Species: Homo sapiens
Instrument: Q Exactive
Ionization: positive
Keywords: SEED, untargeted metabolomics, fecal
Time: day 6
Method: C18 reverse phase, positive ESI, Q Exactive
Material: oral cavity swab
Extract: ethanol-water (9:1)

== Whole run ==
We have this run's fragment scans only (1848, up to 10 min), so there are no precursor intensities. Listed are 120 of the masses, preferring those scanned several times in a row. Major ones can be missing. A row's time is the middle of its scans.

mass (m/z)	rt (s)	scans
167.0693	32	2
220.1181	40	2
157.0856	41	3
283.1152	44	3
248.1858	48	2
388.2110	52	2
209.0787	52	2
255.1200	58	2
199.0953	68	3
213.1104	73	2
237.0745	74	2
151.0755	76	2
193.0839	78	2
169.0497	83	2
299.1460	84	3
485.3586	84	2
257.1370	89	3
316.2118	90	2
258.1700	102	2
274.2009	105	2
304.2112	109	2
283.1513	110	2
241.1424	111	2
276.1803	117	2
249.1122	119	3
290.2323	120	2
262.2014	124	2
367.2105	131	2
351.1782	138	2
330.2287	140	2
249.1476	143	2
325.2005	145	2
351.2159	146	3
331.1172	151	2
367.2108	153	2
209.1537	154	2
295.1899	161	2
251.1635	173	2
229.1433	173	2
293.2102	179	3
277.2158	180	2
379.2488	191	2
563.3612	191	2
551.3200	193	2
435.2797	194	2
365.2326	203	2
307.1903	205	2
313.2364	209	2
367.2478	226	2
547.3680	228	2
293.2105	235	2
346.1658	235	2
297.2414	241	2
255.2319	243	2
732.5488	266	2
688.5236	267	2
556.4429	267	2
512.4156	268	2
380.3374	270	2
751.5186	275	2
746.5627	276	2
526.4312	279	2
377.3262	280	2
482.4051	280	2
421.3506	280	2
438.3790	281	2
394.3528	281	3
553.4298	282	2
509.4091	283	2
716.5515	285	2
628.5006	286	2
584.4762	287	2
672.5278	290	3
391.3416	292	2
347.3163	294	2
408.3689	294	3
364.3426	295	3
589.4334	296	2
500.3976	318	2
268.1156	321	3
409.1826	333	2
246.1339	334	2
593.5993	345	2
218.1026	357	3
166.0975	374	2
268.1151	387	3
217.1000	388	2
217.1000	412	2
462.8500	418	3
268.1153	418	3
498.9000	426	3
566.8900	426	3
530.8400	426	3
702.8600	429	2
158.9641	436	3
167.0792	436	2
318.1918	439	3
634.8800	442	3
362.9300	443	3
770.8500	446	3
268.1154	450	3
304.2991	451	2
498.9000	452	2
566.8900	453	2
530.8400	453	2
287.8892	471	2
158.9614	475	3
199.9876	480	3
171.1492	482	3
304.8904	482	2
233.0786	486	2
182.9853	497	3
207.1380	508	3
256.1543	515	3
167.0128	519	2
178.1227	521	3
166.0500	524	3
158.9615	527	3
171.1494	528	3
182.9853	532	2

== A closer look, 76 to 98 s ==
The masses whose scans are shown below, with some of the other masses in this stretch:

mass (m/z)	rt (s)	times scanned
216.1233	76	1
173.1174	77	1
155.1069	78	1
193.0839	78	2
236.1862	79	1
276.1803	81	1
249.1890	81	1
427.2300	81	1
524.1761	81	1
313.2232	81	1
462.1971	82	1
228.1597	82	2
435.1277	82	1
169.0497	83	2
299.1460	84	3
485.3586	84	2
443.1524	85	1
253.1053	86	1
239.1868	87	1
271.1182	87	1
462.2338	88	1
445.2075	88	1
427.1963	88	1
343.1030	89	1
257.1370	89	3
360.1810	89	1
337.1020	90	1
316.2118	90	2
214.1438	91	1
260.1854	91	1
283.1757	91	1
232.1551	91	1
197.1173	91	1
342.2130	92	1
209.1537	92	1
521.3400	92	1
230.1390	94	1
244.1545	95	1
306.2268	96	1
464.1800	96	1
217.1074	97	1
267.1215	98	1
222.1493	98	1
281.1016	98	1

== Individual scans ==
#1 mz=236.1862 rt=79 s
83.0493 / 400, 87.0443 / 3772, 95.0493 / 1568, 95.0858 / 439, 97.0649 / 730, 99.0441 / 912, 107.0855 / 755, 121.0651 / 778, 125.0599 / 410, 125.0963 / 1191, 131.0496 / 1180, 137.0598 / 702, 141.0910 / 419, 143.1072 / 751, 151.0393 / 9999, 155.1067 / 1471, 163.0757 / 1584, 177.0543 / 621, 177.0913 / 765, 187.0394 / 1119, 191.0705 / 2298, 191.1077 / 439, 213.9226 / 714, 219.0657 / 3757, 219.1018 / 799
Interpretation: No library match. No confident formula.

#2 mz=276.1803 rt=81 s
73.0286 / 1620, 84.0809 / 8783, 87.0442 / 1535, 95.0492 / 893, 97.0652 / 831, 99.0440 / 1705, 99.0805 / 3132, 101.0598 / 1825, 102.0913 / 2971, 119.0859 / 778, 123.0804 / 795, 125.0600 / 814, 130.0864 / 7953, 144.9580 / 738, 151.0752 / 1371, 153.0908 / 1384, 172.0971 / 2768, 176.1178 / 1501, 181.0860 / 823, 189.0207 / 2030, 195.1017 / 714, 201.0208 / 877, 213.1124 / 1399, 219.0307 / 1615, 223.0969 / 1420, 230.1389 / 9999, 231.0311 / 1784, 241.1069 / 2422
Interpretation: Tentative composition C13H26NO5+. This scan alone may not settle the call. (p = 0.88).
Fragment ions:
- m/z 230.1389 C11H20NO4+ loss of C2H6O
- m/z 213.1124 C11H17O4+
- m/z 195.1017 C11H15O3+
- m/z 181.0860 C10H13O3+
- m/z 172.0971 C8H14NO3+
- m/z 151.0752 C9H11O2+
- m/z 130.0864 C6H12NO2+
- m/z 125.0600 C7H9O2+
- m/z 119.0859 C9H11+
- m/z 102.0913 C5H12NO+
- m/z 101.0598 C5H9O2+
- m/z 99.0805 C6H11O+
- m/z 99.0440 C5H7O2+
- m/z 97.0652 C6H9O+
- m/z 95.0492 C6H7O+
- m/z 87.0442 C4H7O2+
- m/z 84.0809 C5H10N+
- m/z 73.0286 C3H5O2+

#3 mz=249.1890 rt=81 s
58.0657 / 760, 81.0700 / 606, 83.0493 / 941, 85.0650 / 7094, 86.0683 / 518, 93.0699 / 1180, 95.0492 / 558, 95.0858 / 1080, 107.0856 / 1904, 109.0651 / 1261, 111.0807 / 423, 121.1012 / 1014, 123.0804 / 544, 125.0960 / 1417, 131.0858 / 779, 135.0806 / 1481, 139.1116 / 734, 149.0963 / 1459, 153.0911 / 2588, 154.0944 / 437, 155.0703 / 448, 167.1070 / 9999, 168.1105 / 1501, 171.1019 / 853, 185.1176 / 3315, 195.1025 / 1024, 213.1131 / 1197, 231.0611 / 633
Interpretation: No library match. No confident formula.

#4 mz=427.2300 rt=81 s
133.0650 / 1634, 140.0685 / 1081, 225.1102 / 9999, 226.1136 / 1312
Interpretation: Tentative composition C20H36NaO8+. (p = 0.78).
Fragment ions:
- m/z 225.1102 C10H18NaO4+
- m/z 133.0650 C9H9O+

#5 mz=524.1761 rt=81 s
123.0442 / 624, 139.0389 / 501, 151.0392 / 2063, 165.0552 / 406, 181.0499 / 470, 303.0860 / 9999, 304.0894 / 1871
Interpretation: C24H30NO12+; most likely C24H26O12 as [M+NH4]+. No structure assigned. (p = 0.90).
Fragment ions:
- m/z 303.0860 C16H15O6+
- m/z 181.0499 C9H9O4+
- m/z 165.0552 C9H9O3+
- m/z 151.0392 C8H7O3+
- m/z 139.0389 C7H7O3+
- m/z 123.0442 C7H7O2+

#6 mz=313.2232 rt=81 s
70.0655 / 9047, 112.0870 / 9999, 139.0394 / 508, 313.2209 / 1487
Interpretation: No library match. Candidate ion formulas, none certain: C15H29N4O3+, score 0.88. The first would be C15H28N4O3 as [M+H]+. Assuming C15H29N4O3+: fragment formulas: 139.0394 C7H7O3+, 112.0870 C5H10N3+, 70.0655 C4H8N+.

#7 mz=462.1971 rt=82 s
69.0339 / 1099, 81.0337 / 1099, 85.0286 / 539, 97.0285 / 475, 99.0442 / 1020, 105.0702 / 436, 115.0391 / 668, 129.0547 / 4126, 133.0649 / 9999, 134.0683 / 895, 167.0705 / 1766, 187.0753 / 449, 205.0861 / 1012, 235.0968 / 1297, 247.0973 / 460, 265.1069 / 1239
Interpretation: C20H32NO11+; most likely C20H28O11 as [M+NH4]+. No structure assigned. (p = 0.80).
Fragment ions:
- m/z 265.1069 C14H17O5+
- m/z 247.0973 C14H15O4+
- m/z 235.0968 C13H15O4+
- m/z 205.0861 C12H13O3+
- m/z 187.0753 C12H11O2+
- m/z 167.0705 C9H11O3+
- m/z 133.0649 C9H9O+
- m/z 129.0547 C6H9O3+
- m/z 115.0391 C5H7O3+
- m/z 105.0702 C8H9+
- m/z 99.0442 C5H7O2+
- m/z 97.0285 C5H5O2+
- m/z 85.0286 C4H5O2+
- m/z 81.0337 C5H5O+
- m/z 69.0339 C4H5O+

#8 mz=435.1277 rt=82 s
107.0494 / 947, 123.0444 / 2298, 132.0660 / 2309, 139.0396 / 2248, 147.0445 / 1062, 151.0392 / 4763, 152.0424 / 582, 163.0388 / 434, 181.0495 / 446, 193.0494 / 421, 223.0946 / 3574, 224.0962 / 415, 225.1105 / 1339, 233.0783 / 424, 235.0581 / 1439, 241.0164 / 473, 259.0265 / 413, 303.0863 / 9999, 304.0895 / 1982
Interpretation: C21H23O10+; most likely C21H22O10 as [M+H]+. No structure assigned. (p = 0.81).
Ranked candidates for C21H22O10 [M+H]+:
- OCC1OC2(Cc3c(cc(O)c4c3OC(c3ccc(O)c(O)c3)C(O)C4)O2)C(O)C1O (0.10)
- Oc1ccc(C2Oc3c(c(O)cc4c3CC3(OCC(O)C(O)C3O)O4)CC2O)cc1O (0.08)
- something else (0.82)
Fragment ions:
- m/z 303.0863 C16H15O6+
- m/z 193.0494 C10H9O4+
- m/z 181.0495 C9H9O4+
- m/z 163.0388 C9H7O3+
- m/z 151.0392 C8H7O3+
- m/z 147.0445 C9H7O2+
- m/z 139.0396 C7H7O3+
- m/z 123.0444 C7H7O2+
- m/z 107.0494 C7H7O+

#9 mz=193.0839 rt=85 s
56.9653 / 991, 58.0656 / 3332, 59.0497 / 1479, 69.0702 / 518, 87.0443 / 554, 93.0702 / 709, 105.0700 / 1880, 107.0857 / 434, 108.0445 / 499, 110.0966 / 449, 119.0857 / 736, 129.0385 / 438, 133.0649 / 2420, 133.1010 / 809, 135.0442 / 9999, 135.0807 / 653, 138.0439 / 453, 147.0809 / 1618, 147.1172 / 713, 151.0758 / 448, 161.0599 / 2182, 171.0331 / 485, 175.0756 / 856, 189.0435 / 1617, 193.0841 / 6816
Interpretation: Tentative composition C9H14NaO3+. This spectrum alone may not be enough to confirm it.

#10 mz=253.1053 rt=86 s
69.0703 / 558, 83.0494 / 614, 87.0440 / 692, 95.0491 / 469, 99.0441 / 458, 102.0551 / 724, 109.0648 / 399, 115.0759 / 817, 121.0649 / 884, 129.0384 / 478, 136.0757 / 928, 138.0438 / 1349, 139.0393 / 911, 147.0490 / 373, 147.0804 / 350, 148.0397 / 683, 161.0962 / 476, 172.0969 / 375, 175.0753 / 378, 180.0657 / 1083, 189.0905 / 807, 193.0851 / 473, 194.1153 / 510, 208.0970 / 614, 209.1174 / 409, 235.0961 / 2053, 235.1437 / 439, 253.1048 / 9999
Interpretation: Composition C11H18NaO5+; not identified further. This scan alone may not settle the call.

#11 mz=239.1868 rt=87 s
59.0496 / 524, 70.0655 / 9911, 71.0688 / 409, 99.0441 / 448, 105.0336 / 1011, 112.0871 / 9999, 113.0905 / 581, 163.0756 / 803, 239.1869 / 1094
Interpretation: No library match. Candidate ion formulas, none certain: C12H23N4O+, score 0.11. By mass alone: 70.0655 C4H8N+.

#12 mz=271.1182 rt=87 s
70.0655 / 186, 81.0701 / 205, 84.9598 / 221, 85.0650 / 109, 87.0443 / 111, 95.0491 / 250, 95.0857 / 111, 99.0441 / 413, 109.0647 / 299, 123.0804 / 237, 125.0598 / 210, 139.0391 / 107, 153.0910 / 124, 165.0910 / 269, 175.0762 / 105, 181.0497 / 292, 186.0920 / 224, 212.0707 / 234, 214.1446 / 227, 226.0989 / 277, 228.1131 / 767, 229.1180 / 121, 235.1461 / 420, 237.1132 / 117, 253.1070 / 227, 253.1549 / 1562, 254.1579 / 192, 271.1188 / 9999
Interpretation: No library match. No confident formula. Neutral losses: H2O to 253.1070, HNCO to 228.1131, C6H10O4 to 125.0598, C6H10O5 to 109.0647. By mass alone: 95.0857 C7H11+, 87.0443 C4H7O2+, 85.0650 C5H9O+, 81.0701 C6H9+, 70.0655 C4H8N+.

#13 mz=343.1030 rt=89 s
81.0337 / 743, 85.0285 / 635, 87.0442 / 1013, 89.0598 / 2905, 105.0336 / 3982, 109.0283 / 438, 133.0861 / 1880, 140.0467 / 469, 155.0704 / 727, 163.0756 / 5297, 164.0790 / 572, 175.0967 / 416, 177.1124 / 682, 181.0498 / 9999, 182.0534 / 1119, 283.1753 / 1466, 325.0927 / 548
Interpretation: [M+H-H2O]+ of C15H20O10; a weak lead is COc1cc(C(=O)OCC2OC(O)C(O)C(O)C2O)cc(OC)c1O or something close to it. (p = 0.54). Likely class: Tannins.
Fragment ions:
- m/z 325.0927 C15H17O8+ loss of H2O
- m/z 181.0498 C9H9O4+
- m/z 175.0967 C8H15O4+
- m/z 163.0756 C10H11O2+
- m/z 155.0704 C8H11O3+
- m/z 133.0861 C6H13O3+
- m/z 109.0283 C6H5O2+
- m/z 105.0336 C7H5O+
- m/z 89.0598 C4H9O2+
- m/z 87.0442 C4H7O2+
- m/z 85.0285 C4H5O2+
- m/z 81.0337 C5H5O+

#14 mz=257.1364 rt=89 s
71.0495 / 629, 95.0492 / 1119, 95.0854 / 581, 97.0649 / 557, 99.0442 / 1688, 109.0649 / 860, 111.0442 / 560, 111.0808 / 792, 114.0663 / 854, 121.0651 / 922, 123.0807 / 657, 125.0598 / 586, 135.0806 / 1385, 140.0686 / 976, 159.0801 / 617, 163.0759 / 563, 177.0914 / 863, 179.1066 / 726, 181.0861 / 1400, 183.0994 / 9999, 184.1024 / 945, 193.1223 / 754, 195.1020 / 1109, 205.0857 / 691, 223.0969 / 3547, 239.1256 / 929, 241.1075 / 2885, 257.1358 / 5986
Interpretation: Tentative composition C11H22NaO5+. This scan alone may not settle the call. (p = 0.66).
Fragment ions:
- m/z 257.1358 C11H22NaO5+ precursor
- m/z 239.1256 C11H20NaO4+ loss of H2O
- m/z 183.0994 C8H16NaO3+ loss of C3H6O2
- m/z 179.1066 C11H15O2+
- m/z 135.0806 C9H11O+
- m/z 125.0598 C7H9O2+
- m/z 121.0651 C8H9O+
- m/z 111.0808 C7H11O+
- m/z 111.0442 C6H7O2+
- m/z 109.0649 C7H9O+
- m/z 99.0442 C5H7O2+
- m/z 97.0649 C6H9O+
- m/z 95.0854 C7H11+
- m/z 95.0492 C6H7O+
- m/z 71.0495 C4H7O+

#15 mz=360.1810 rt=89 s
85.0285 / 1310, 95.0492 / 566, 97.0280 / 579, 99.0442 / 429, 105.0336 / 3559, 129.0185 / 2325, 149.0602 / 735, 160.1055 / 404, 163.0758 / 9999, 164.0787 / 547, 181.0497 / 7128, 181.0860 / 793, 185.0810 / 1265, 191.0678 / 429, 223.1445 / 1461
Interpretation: C20H26NO5+; most likely C20H22O5 as [M+NH4]+. No structure assigned. (p = 0.71).
Ranked candidates for C20H22O5 [M+NH4]+:
- Di(propylene glycol) dibenzoate, CC(COCC(C)OC(=O)c1ccccc1)OC(=O)c1ccccc1 (0.09)
- 2-(2-benzoyloxypropoxy)propyl benzoate, CC(COC(=O)c1ccccc1)OCC(C)OC(=O)c1ccccc1 (0.04)
- 3-(3-benzoyloxypropoxy)propyl benzoate, O=C(OCCCOCCCOC(=O)c1ccccc1)c1ccccc1 (0.04)
- something else (0.83)
Fragment ions:
- m/z 185.0810 C9H13O4+
- m/z 181.0860 C10H13O3+
- m/z 181.0497 C9H9O4+
- m/z 163.0758 C10H11O2+
- m/z 149.0602 C9H9O2+
- m/z 129.0185 C5H5O4+
- m/z 105.0336 C7H5O+
- m/z 99.0442 C5H7O2+
- m/z 97.0280 C5H5O2+
- m/z 95.0492 C6H7O+
- m/z 85.0285 C4H5O2+

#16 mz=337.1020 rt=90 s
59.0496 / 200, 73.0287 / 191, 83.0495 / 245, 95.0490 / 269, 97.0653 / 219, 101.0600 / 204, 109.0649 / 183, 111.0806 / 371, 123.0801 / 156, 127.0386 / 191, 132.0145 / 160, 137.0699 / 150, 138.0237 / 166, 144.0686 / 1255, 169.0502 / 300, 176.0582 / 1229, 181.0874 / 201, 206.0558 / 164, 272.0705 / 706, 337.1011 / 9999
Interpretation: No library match. No confident formula. By mass alone: 111.0806 C7H11O+, 109.0649 C7H9O+, 101.0600 C5H9O2+, 97.0653 C6H9O+, 83.0495 C5H7O+, 73.0287 C3H5O2+, 59.0496 C3H7O+.

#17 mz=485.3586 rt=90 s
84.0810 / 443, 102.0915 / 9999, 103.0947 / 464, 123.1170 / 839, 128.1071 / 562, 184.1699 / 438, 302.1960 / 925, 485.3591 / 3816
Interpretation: [M+H]+ of C26H48N2O6, probably CC1(C)CC(OC(=O)CCC(=O)OC2CC(C)(C)N(CCO)C(C)(C)C2)CC(C)(C)N1CCO. (p = 0.72). Likely class: Piperidines.
Ranked candidates for C26H48N2O6 [M+H]+:
- CC1(C)CC(OC(=O)CCC(=O)OC2CC(C)(C)N(CCO)C(C)(C)C2)CC(C)(C)N1CCO (0.72)
- CCON1C(C)(C)CC(OC(=O)CCC(=O)OC2CC(C)(C)N(OCC)C(C)(C)C2)CC1(C)C (0.04)
- something else (0.24)
Fragment ions:
- m/z 485.3591 C26H49N2O6+ precursor
- m/z 302.1960 C15H28NO5+
- m/z 184.1699 C11H22NO+
- m/z 128.1071 C7H14NO+
- m/z 123.1170 C9H15+
- m/z 102.0915 C5H12NO+
- m/z 84.0810 C5H10N+ tetrahydropyridinium (piperidine type)

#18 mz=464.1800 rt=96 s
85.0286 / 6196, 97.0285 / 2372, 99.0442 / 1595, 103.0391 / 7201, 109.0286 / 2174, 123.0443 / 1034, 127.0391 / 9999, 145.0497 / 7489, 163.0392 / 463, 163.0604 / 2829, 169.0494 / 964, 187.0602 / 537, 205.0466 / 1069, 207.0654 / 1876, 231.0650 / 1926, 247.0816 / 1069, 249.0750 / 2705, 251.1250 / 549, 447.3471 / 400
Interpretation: C19H30NO12+; most likely C19H26O12 as [M+NH4]+. No structure assigned. (p = 0.96).
Ranked candidates for C19H26O12 [M+NH4]+:
- COc1cc(OC2OC(COC(=O)CC(C)(O)CC(=O)O)C(O)C(O)C2O)ccc1O (0.14)
- something else (0.86)
Fragment ions:
- m/z 249.0750 C13H13O5+
- m/z 247.0816 C10H15O7+
- m/z 231.0650 C13H11O4+
- m/z 207.0654 C11H11O4+
- m/z 187.0602 C8H11O5+
- m/z 169.0494 C8H9O4+
- m/z 163.0604 C6H11O5+
- m/z 163.0392 C9H7O3+
- m/z 145.0497 C6H9O4+
- m/z 127.0391 C6H7O3+
- m/z 123.0443 C7H7O2+
- m/z 109.0286 C6H5O2+
- m/z 103.0391 C4H7O3+
- m/z 99.0442 C5H7O2+
- m/z 97.0285 C5H5O2+
- m/z 85.0286 C4H5O2+

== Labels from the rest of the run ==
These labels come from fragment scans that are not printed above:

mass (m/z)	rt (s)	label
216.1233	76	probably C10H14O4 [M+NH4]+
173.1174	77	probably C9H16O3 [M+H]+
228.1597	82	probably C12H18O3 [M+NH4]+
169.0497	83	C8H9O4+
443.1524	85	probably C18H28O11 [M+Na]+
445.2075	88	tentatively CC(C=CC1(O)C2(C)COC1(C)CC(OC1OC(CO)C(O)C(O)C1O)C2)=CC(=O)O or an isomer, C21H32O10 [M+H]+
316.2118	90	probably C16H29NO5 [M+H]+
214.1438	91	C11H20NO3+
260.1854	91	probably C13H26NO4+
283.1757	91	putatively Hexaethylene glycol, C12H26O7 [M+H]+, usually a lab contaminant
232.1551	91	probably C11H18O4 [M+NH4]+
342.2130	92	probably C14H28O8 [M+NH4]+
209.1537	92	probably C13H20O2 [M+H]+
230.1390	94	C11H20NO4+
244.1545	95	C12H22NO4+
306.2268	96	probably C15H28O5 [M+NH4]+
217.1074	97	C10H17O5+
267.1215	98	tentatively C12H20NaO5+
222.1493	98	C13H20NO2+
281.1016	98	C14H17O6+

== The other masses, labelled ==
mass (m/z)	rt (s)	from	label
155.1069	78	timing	probably [M+H-H2O]+ of the molecule that gives 173.1174 (C9H16O3)
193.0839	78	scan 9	tentatively C9H14NaO3+
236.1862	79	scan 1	not assigned
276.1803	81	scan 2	tentatively C13H26NO5+
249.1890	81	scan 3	not assigned
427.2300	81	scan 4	tentatively C20H36NaO8+
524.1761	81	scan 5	probably C24H26O12 [M+NH4]+
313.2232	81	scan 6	not assigned
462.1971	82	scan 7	probably C20H28O11 [M+NH4]+
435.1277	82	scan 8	probably C21H22O10 [M+H]+
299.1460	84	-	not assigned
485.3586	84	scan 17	likely CC1(C)CC(OC(=O)CCC(=O)OC2CC(C)(C)N(CCO)C(C)(C)C2)CC(C)(C)N1CCO, C26H48N2O6 [M+H]+, usually a lab contaminant
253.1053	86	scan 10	probably C11H18NaO5+
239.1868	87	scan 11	not assigned
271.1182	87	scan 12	not assigned
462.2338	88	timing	probably [M+NH4]+ of the molecule that gives 445.2075 (C21H32O10)
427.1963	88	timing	probably [M+H-H2O]+ of the molecule that gives 445.2075 (C21H32O10)
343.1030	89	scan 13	tentatively COc1cc(C(=O)OCC2OC(O)C(O)C(O)C2O)cc(OC)c1O or an isomer, C15H20O10 [M+H-H2O]+
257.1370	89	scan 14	tentatively C11H22NaO5+
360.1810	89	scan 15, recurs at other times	probably C20H22O5 [M+NH4]+ (perhaps background, or a peak's tail)
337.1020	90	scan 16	not assigned
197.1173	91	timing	probably [M+H-H2O]+ of the molecule that gives 232.1551 (C11H18O4)
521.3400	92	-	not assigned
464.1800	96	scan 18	probably C19H26O12 [M+NH4]+

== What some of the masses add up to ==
- At 77 s, 2 masses probably come from one molecule, C9H16O3: 173.1174 [M+H]+ and 155.1069 [M+H-H2O]+.
- At 88 s, 3 masses probably come from one molecule, tentatively CC(C=CC1(O)C2(C)COC1(C)CC(OC1OC(CO)C(O)C(O)C1O)C2)=CC(=O)O or an isomer (C21H32O10): 445.2075 [M+H]+, 462.2338 [M+NH4]+ and 427.1963 [M+H-H2O]+.
- At 91 s, 2 masses probably come from one molecule, C11H18O4: 232.1551 [M+NH4]+ and 197.1173 [M+H-H2O]+.